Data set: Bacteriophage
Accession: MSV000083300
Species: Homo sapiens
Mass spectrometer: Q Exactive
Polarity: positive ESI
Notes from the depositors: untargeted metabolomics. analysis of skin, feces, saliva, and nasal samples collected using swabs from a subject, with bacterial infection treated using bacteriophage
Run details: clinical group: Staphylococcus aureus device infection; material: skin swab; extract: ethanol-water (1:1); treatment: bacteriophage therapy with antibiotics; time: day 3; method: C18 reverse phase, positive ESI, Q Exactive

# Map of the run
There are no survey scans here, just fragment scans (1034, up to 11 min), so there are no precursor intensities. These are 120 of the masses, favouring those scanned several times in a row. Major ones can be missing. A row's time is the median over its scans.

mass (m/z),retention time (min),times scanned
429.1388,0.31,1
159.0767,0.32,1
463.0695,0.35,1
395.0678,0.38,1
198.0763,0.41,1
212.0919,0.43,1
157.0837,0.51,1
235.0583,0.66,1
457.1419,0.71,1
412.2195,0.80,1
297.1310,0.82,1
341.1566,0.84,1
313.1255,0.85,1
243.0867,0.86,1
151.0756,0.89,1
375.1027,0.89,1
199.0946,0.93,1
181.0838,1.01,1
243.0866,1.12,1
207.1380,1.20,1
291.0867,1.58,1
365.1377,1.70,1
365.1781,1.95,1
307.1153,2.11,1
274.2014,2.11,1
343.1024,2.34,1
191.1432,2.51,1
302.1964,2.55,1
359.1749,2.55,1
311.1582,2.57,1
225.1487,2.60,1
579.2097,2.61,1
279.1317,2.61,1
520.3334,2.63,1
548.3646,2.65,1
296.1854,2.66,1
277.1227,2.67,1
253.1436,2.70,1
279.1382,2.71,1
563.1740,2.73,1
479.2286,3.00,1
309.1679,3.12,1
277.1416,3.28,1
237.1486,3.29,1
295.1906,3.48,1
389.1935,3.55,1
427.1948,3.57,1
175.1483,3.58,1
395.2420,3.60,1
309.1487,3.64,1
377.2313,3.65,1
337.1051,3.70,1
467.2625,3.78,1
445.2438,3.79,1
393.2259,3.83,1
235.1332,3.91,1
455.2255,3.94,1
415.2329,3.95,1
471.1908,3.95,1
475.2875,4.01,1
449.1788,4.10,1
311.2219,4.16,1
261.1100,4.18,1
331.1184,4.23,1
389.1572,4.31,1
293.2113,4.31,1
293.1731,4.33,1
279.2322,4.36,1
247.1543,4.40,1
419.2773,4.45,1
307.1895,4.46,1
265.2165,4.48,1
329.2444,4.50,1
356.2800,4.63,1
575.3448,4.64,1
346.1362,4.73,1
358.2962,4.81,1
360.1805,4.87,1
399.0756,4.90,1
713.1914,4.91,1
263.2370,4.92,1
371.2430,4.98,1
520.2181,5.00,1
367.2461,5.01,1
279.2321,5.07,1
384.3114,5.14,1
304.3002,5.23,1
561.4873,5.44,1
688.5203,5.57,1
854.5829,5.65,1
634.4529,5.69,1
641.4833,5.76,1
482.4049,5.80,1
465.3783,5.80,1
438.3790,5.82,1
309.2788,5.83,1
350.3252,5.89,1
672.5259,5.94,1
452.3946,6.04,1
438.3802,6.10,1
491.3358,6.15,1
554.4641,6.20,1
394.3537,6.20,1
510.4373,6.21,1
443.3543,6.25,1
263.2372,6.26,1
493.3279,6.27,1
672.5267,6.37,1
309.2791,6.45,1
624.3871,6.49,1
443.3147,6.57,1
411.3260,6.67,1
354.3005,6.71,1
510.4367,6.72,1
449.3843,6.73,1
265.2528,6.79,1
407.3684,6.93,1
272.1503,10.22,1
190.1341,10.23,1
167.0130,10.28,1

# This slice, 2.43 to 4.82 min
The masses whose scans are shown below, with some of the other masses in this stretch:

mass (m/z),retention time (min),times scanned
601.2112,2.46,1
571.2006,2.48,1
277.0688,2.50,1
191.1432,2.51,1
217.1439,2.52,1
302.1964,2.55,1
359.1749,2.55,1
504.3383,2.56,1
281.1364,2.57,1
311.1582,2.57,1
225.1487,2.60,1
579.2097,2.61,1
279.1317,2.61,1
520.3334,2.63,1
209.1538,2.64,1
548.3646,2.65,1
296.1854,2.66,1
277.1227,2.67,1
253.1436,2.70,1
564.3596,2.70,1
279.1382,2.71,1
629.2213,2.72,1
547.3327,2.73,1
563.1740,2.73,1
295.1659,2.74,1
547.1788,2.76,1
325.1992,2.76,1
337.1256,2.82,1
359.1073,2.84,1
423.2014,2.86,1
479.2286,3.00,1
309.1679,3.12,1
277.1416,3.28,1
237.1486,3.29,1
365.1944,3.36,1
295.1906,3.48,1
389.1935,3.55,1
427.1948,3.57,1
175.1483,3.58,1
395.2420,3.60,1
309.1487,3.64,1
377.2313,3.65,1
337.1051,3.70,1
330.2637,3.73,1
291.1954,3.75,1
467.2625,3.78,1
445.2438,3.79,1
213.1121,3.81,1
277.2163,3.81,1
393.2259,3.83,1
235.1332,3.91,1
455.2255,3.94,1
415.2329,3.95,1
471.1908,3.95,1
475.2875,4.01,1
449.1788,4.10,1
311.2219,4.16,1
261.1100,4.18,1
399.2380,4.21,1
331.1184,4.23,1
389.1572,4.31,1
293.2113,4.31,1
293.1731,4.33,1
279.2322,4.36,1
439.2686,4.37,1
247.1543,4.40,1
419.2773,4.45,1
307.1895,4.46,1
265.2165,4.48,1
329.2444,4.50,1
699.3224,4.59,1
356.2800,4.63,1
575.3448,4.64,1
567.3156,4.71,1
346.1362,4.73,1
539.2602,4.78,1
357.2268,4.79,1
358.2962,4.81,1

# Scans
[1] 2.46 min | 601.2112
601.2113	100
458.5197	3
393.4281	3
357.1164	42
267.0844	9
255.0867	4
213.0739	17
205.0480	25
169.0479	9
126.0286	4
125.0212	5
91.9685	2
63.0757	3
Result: Tentative composition C25H38NaO15+.
Annotated peaks:
  125.0212 C4H6NaO3+
  169.0479 C6H10NaO4+
  205.0480 C9H10NaO4+
  213.0739 C8H14NaO5+
  255.0867 C12H15O6+
  267.0844 C11H16NaO6+
  357.1164 C14H22NaO9+
  601.2113 C25H38NaO15+ (precursor)

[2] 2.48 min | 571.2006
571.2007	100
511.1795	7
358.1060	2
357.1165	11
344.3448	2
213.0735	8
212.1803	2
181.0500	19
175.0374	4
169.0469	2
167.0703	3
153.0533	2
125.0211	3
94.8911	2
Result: Ion C24H36NaO14+, likely [M+Na]+ of C24H36O14; structure open.
Annotated peaks:
  125.0211 C4H6NaO3+
  153.0533 C6H10NaO3+
  167.0703 C9H11O3+
  169.0469 C6H10NaO4+
  175.0374 C8H8NaO3+
  181.0500 C9H9O4+
  213.0735 C8H14NaO5+
  357.1165 C14H22NaO9+
  511.1795 C22H32NaO12+ (loss of C2H4O2)
  571.2007 C24H36NaO14+ (precursor)

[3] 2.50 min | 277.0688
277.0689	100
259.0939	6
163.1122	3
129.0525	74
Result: [M+Na]+ of C12H14O6; best candidate, uncertain: 2-[2-(2-hydroxyethoxy)ethoxycarbonyl]benzoic acid, O=C(O)c1ccccc1C(=O)OCCOCCO. Class: Benzene and substituted derivatives.
Chance of each structure for C12H14O6 [M+Na]+:
  2-[2-(2-hydroxyethoxy)ethoxycarbonyl]benzoic acid, O=C(O)c1ccccc1C(=O)OCCOCCO, p=52%
  none of these, p=48%
Annotated peaks:
  129.0525 C4H10NaO3+
  277.0689 C12H14NaO6+ (precursor)

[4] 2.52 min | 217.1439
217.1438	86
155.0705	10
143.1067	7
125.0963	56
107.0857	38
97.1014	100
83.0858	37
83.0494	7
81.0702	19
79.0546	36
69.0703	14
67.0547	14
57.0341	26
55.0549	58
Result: Tentatively the lipid MG 8:0;O (C11H22O5, [M+H-H2O]+).
Annotated peaks:
  55.0549 C4H7+
  57.0341 C3H5O+
  67.0547 C5H7+
  69.0703 C5H9+
  79.0546 C6H7+
  81.0702 C6H9+
  83.0494 C5H7O+
  83.0858 C6H11+
  97.1014 C7H13+
  107.0857 C8H11+
  125.0963 C8H13O+ (loss of C3H8O3)
  143.1067 C8H15O2+ (loss of C3H6O2)
  155.0705 C8H11O3+
  217.1438 C11H21O4+ (precursor)

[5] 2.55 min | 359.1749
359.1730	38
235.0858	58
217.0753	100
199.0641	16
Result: Likely metal adduct ion.

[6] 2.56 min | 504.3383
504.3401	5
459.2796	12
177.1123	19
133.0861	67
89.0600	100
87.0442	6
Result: [M+NH4]+ of C22H46O11; best candidate, uncertain: CCOCCOCCOCCOCCOCCOCCOCCOCCOCCOCCO. Class: Organooxygen compounds.
Chance of each structure for C22H46O11 [M+NH4]+:
  CCOCCOCCOCCOCCOCCOCCOCCOCCOCCOCCO, p=64%
  OCCOCCOCCOCCOCCCCOCCOCCOCCOCCOCCO, p=3%
  none of these, p=33%
Annotated peaks:
  87.0442 C4H7O2+
  89.0600 C4H9O2+
  133.0861 C6H13O3+
  177.1123 C8H17O4+
  459.2796 C20H43O11+ (loss of C2H7N)
  504.3401 C22H50NO11+ (precursor)

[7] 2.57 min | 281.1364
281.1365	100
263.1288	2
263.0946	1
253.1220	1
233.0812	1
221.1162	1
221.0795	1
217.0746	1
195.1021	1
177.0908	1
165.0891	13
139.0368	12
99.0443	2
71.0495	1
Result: Ion C13H22NaO5+, likely [M+Na]+ of C13H22O5; structure open.
Annotated peaks:
  71.0495 C4H7O+
  99.0443 C5H7O2+
  139.0368 C5H8NaO3+
  165.0891 C8H14NaO2+
  177.0908 C11H13O2+
  195.1021 C11H15O3+
  221.0795 C10H14NaO4+ (loss of C3H8O)
  281.1365 C13H22NaO5+ (precursor)

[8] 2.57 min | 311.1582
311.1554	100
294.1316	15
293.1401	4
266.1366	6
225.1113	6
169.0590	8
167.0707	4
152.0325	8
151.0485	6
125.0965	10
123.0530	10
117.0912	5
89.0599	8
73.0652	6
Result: Losses from the precursor: NH3 to 294.1316, CH3NO to 266.1366. Fragments with one fitting formula: 125.0965 C8H13O+, 117.0912 C6H13O2+, 89.0599 C4H9O2+, 73.0652 C4H9O+. Tentative formulas, best first: C13H24N2NaO5+ 0.41.

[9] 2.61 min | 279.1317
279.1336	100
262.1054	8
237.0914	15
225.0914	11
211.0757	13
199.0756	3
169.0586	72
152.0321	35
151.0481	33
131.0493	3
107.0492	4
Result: Losses from the precursor: NH3 to 262.1054. Tentative formulas, best first: C12H20N2NaO4+ 0.12.

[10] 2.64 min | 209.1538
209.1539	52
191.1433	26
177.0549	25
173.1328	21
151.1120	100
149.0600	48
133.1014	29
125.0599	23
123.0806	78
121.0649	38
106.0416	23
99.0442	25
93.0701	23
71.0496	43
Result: Ion C13H21O2+, likely [M+H]+ of C13H20O2; structure open.
Chance of each structure for C13H20O2 [M+H]+:
  CC(=O)C=CC12OC1(C)CCCC2(C)C, p=15%
  3,5,5-trimethyl-4-(3-oxobutyl)cyclohex-2-en-1-one, CC(=O)CCC1C(C)=CC(=O)CC1(C)C, p=9%
  none of these, p=76%
Annotated peaks:
  71.0496 C4H7O+
  93.0701 C7H9+
  99.0442 C5H7O2+
  106.0416 C7H6O+•
  121.0649 C8H9O+ (loss of C5H12O)
  123.0806 C8H11O+ (loss of C5H10O)
  125.0599 C7H9O2+ (loss of C6H12)
  133.1014 C10H13+ (loss of C3H8O2)
  151.1120 C10H15O+ (loss of C3H6O)
  173.1328 C13H17+ (loss of 2 H2O)
  191.1433 C13H19O+ (loss of H2O)
  209.1539 C13H21O2+ (precursor)

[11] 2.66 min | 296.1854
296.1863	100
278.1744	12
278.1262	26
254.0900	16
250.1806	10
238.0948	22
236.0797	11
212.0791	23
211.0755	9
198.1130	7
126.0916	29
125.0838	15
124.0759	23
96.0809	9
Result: Tentative composition C16H26NO4+.

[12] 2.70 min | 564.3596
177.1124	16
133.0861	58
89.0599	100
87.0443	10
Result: Putatively dodecaethylene glycol (C24H50O13, [M+NH4]+): OCCOCCOCCOCCOCCOCCOCCOCCOCCOCCOCCOCCO. (Organooxygen compounds).
Annotated peaks:
  87.0443 C4H7O2+
  89.0599 C4H9O2+
  133.0861 C6H13O3+
  177.1124 C8H17O4+

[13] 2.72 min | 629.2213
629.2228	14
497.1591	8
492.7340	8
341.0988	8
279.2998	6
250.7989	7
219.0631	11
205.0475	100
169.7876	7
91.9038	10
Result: Tentative composition C30H38NaO13+. A better scan would help confirm this.
Annotated peaks:
  205.0475 C9H10NaO4+
  219.0631 C10H12NaO4+
  629.2228 C30H38NaO13+ (precursor)

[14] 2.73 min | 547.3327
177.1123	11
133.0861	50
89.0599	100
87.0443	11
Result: Appears at about the same time as scan 12, and the two masses fit one molecule, C24H50O13, as [M+NH4]+ there and [M+H]+ here. [M+H]+ of C24H50O13; best candidate, uncertain: dodecaethylene glycol, OCCOCCOCCOCCOCCOCCOCCOCCOCCOCCOCCOCCO. Class: Organooxygen compounds.
Chance of each structure for C24H50O13 [M+H]+:
  dodecaethylene glycol, OCCOCCOCCOCCOCCOCCOCCOCCOCCOCCOCCOCCO, p=60%
  none of these, p=40%
Annotated peaks:
  87.0443 C4H7O2+
  89.0599 C4H9O2+
  133.0861 C6H13O3+
  177.1123 C8H17O4+

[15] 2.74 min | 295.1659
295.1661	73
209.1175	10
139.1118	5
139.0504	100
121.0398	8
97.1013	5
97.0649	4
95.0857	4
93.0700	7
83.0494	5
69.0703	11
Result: Fragments with one fitting formula: 139.1118 C9H15O+, 139.0504 C6H7N2O2+, 97.1013 C7H13+, 93.0700 C7H9+, 69.0703 C5H9+. Tentative formulas, best first: C15H23N2O4+ 0.50.

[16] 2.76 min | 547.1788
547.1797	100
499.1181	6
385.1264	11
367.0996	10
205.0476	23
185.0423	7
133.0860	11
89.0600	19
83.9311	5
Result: Ion C25H32NaO12+, likely [M+Na]+ of C25H32O12; structure open.
Chance of each structure for C25H32O12 [M+Na]+:
  COc1cc(C2Oc3cc(CCCO)cc(OC4OC(CO)C(O)C(O)C4O)c3OC2CO)ccc1O, p=8%
  COc1cc(C2Oc3cc(CCCO)cc(O)c3OC2CO)ccc1OC1OC(CO)C(O)C(O)C1O, p=7%
  none of these, p=85%
Annotated peaks:
  89.0600 C4H9O2+
  133.0860 C6H13O3+
  185.0423 C6H10NaO5+
  205.0476 C9H10NaO4+
  367.0996 C15H20NaO9+
  385.1264 C19H22NaO7+
  547.1797 C25H32NaO12+ (precursor)

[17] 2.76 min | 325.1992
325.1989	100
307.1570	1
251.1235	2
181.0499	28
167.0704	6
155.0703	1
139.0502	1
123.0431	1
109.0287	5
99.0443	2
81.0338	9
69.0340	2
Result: Tentative composition C16H30NaO5+. A better scan would help confirm this.

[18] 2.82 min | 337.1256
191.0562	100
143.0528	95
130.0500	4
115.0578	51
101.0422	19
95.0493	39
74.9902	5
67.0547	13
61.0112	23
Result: Ion C13H25N2O4S2+, likely [M+H]+ of C13H24N2O4S2; structure open. Class: Carboxylic acids and derivatives. This ion alone may not settle the call.
Annotated peaks:
  61.0112 C2H5S+
  67.0547 C5H7+
  74.9902 C2H3OS+
  95.0493 C6H7O+
  101.0422 C5H9S+
  115.0578 C6H11S+
  130.0500 C5H8NO3+
  143.0528 C7H11OS+
  191.0562 C8H15OS2+

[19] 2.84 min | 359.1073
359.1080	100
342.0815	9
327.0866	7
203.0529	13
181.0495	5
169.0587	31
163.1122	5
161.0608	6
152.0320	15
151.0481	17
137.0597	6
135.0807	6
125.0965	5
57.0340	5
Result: Appears at about the same time as scan 18, and the two masses fit one molecule, C13H24N2O4S2, as [M+H]+ there and [M+Na]+ here. So this ion is probably C13H24N2NaO4S2+.
Annotated peaks:
  57.0340 C3H5O+
  125.0965 C8H13O+
  135.0807 C9H11O+
  137.0597 C8H9O2+
  151.0481 C5H8N2NaO2+
  152.0320 C5H7NNaO3+
  161.0608 C10H9O2+
  163.1122 C11H15O+
  169.0587 C5H10N2NaO3+
  181.0495 C9H9O4+
  342.0815 C13H21NNaO4S2+ (loss of NH3)
  359.1080 C13H24N2NaO4S2+ (precursor)

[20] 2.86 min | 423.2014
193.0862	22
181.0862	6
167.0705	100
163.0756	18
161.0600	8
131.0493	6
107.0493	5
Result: [M+H]+ of C22H30O8; best candidate, uncertain: 5,5'-Dimethoxysecoisolariciresinol, COc1cc(CC(CO)C(CO)Cc2cc(OC)c(O)c(OC)c2)cc(OC)c1O. Class: Dibenzylbutane lignans.
Chance of each structure for C22H30O8 [M+H]+:
  5,5'-Dimethoxysecoisolariciresinol, COc1cc(CC(CO)C(CO)Cc2cc(OC)c(O)c(OC)c2)cc(OC)c1O, p=56%
  COc1cc(CC(O)C(O)CC(O)CCc2cc(OC)c(O)c(OC)c2)ccc1O, p=4%
  none of these, p=40%
Annotated peaks:
  107.0493 C7H7O+
  131.0493 C9H7O+
  161.0600 C10H9O2+
  163.0756 C10H11O2+
  167.0705 C9H11O3+
  181.0862 C10H13O3+
  193.0862 C11H13O3+

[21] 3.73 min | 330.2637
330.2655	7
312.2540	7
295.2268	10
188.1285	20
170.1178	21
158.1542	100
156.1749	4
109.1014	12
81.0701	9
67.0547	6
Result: Ion C18H36NO4+, likely [M+H]+ of C18H35NO4; structure open.
Annotated peaks:
  67.0547 C5H7+
  81.0701 C6H9+
  109.1014 C8H13+
  156.1749 C10H22N+
  158.1542 C9H20NO+
  170.1178 C9H16NO2+
  188.1285 C9H18NO3+
  295.2268 C18H31O3+ (loss of H2O + NH3)
  312.2540 C18H34NO3+ (loss of H2O)
  330.2655 C18H36NO4+ (precursor)

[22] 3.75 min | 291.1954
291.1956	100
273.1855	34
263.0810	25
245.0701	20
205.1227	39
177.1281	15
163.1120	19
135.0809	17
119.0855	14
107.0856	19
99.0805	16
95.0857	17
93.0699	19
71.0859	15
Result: The ion is C18H27O3+.
Annotated peaks:
  71.0859 C5H11+
  93.0699 C7H9+
  95.0857 C7H11+
  99.0805 C6H11O+
  107.0856 C8H11+
  119.0855 C9H11+
  135.0809 C9H11O+
  163.1120 C11H15O+
  177.1281 C12H17O+
  205.1227 C13H17O2+ (loss of C5H10O)
  273.1855 C18H25O2+ (loss of H2O)
  291.1956 C18H27O3+ (precursor)

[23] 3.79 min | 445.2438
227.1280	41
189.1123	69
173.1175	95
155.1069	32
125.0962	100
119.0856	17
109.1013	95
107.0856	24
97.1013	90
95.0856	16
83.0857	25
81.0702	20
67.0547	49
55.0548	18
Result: Ion C22H37O9+, likely [M+H]+ of C22H36O9; structure open.
Annotated peaks:
  55.0548 C4H7+
  67.0547 C5H7+
  81.0702 C6H9+
  83.0857 C6H11+
  95.0856 C7H11+
  97.1013 C7H13+
  107.0856 C8H11+
  109.1013 C8H13+
  119.0856 C9H11+
  125.0962 C8H13O+
  155.1069 C9H15O2+
  173.1175 C9H17O3+
  189.1123 C9H17O4+
  227.1280 C12H19O4+

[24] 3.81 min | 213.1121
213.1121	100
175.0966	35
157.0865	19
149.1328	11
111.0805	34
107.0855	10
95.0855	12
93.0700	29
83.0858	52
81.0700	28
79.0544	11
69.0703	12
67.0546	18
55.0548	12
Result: The ion is C11H17O4+.
Annotated peaks:
  55.0548 C4H7+
  67.0546 C5H7+
  69.0703 C5H9+
  79.0544 C6H7+
  81.0700 C6H9+
  83.0858 C6H11+
  93.0700 C7H9+
  95.0855 C7H11+
  107.0855 C8H11+
  111.0805 C7H11O+
  157.0865 C8H13O3+ (loss of C3H4O)
  175.0966 C8H15O4+ (loss of C3H2)
  213.1121 C11H17O4+ (precursor)

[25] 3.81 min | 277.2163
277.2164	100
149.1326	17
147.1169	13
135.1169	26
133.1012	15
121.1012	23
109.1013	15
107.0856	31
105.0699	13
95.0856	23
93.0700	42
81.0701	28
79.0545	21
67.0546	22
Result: The ion is C18H29O2+.
Annotated peaks:
  67.0546 C5H7+
  79.0545 C6H7+
  81.0701 C6H9+
  93.0700 C7H9+
  95.0856 C7H11+
  105.0699 C8H9+
  107.0856 C8H11+
  109.1013 C8H13+
  121.1012 C9H13+
  133.1012 C10H13+
  135.1169 C10H15+
  147.1169 C11H15+
  149.1326 C11H17+
  277.2164 C18H29O2+ (precursor)

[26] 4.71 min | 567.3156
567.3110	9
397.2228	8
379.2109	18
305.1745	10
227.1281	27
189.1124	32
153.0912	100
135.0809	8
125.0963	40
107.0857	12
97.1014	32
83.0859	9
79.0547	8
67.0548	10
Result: Tentative composition C30H47O10+. This ion alone may not settle the call.
Annotated peaks:
  67.0548 C5H7+
  79.0547 C6H7+
  83.0859 C6H11+
  97.1014 C7H13+
  107.0857 C8H11+
  125.0963 C8H13O+
  135.0809 C9H11O+
  153.0912 C9H13O2+
  189.1124 C9H17O4+
  227.1281 C12H19O4+
  305.1745 C18H25O4+
  379.2109 C21H31O6+
  397.2228 C21H33O7+
  567.3110 C30H47O10+ (precursor)

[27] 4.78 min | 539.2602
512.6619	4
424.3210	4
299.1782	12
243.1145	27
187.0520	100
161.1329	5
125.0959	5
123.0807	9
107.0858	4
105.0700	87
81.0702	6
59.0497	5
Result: Fragments with one fitting formula: 123.0807 C8H11O+, 105.0700 C8H9+, 81.0702 C6H9+.

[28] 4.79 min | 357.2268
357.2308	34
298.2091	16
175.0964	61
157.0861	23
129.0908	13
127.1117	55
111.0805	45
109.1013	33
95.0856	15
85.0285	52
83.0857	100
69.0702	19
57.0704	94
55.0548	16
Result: Tentative composition C19H33O6+.
Annotated peaks:
  55.0548 C4H7+
  57.0704 C4H9+
  69.0702 C5H9+
  83.0857 C6H11+
  85.0285 C4H5O2+
  95.0856 C7H11+
  109.1013 C8H13+
  111.0805 C7H11O+
  127.1117 C8H15O+
  129.0908 C7H13O2+
  157.0861 C8H13O3+
  175.0964 C8H15O4+
  357.2308 C19H33O6+ (precursor)

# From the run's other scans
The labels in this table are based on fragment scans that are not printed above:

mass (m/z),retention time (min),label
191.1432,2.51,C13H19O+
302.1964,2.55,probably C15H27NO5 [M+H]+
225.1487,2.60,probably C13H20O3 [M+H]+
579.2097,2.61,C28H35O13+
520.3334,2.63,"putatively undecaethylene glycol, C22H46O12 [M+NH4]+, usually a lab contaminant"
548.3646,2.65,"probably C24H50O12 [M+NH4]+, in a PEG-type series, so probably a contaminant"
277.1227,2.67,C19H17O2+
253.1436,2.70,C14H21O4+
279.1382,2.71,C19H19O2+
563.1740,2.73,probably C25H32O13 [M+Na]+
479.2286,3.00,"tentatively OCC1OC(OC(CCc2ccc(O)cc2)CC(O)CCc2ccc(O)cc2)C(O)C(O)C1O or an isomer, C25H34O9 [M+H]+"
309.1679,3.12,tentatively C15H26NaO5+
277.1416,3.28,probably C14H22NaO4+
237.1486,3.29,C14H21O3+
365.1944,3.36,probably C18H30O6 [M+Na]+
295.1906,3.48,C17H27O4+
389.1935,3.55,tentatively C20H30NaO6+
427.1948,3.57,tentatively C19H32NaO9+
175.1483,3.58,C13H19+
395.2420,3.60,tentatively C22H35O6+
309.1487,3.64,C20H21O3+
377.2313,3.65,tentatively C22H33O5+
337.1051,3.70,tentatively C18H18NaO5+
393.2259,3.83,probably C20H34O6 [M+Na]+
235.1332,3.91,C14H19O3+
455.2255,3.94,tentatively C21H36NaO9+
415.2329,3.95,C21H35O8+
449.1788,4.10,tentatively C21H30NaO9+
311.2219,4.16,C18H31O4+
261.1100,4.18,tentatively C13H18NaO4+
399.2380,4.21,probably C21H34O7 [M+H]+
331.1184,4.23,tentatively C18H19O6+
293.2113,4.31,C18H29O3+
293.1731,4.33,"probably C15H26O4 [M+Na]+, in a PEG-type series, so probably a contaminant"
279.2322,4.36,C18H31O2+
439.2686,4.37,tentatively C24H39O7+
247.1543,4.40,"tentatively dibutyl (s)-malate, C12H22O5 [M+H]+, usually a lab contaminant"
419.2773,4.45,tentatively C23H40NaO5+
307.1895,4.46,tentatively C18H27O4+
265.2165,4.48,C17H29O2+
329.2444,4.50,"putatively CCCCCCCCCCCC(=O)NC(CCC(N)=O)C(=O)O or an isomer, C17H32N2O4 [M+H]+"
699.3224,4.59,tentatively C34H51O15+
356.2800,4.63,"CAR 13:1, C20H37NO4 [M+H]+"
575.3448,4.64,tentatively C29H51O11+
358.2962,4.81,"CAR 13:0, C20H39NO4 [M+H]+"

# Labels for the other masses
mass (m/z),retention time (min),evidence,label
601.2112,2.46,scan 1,tentatively C25H38NaO15+
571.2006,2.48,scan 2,probably C24H36O14 [M+Na]+
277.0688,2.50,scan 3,"tentatively 2-[2-(2-hydroxyethoxy)ethoxycarbonyl]benzoic acid, C12H14O6 [M+Na]+, usually a lab contaminant"
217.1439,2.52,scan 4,"tentatively MG 8:0;O, C11H22O5 [M+H-H2O]+"
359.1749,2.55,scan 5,probably a metal adduct ion
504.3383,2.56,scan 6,"tentatively CCOCCOCCOCCOCCOCCOCCOCCOCCOCCOCCO, C22H46O11 [M+NH4]+, usually a lab contaminant"
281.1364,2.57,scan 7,probably C13H22O5 [M+Na]+
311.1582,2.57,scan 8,unassigned
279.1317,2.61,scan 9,unassigned
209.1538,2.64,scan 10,probably C13H20O2 [M+H]+
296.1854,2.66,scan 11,tentatively C16H26NO4+
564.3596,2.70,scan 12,"putatively dodecaethylene glycol, C24H50O13 [M+NH4]+, usually a lab contaminant"
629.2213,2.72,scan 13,tentatively C30H38NaO13+
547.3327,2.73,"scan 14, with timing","probably [M+H]+ of the molecule that gives 564.3596 (putatively dodecaethylene glycol), usually a lab contaminant"
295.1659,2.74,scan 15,unassigned
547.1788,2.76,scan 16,probably C25H32O12 [M+Na]+
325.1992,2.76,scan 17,tentatively C16H30NaO5+
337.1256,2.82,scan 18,probably C13H24N2O4S2 [M+H]+
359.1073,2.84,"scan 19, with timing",probably [M+Na]+ of the molecule that gives 337.1256 (C13H24N2O4S2)
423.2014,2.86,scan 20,"tentatively 5,5'-Dimethoxysecoisolariciresinol, C22H30O8 [M+H]+"
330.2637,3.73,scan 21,probably C18H35NO4 [M+H]+
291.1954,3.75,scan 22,C18H27O3+
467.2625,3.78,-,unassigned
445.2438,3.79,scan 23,probably C22H36O9 [M+H]+
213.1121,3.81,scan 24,C11H17O4+
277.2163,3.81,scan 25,C18H29O2+
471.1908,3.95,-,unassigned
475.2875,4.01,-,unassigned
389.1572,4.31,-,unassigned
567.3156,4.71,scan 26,tentatively C30H47O10+
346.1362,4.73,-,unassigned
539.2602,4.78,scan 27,unassigned
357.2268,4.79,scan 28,tentatively C19H33O6+

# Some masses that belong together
- At 2.70 min, 2 masses probably come from one molecule, putatively dodecaethylene glycol (C24H50O13), usually a lab contaminant: 564.3596 [M+NH4]+ and 547.3327 [M+H]+.
- At 2.82 min, 2 masses probably come from one molecule, C13H24N2O4S2: 337.1256 [M+H]+ and 359.1073 [M+Na]+.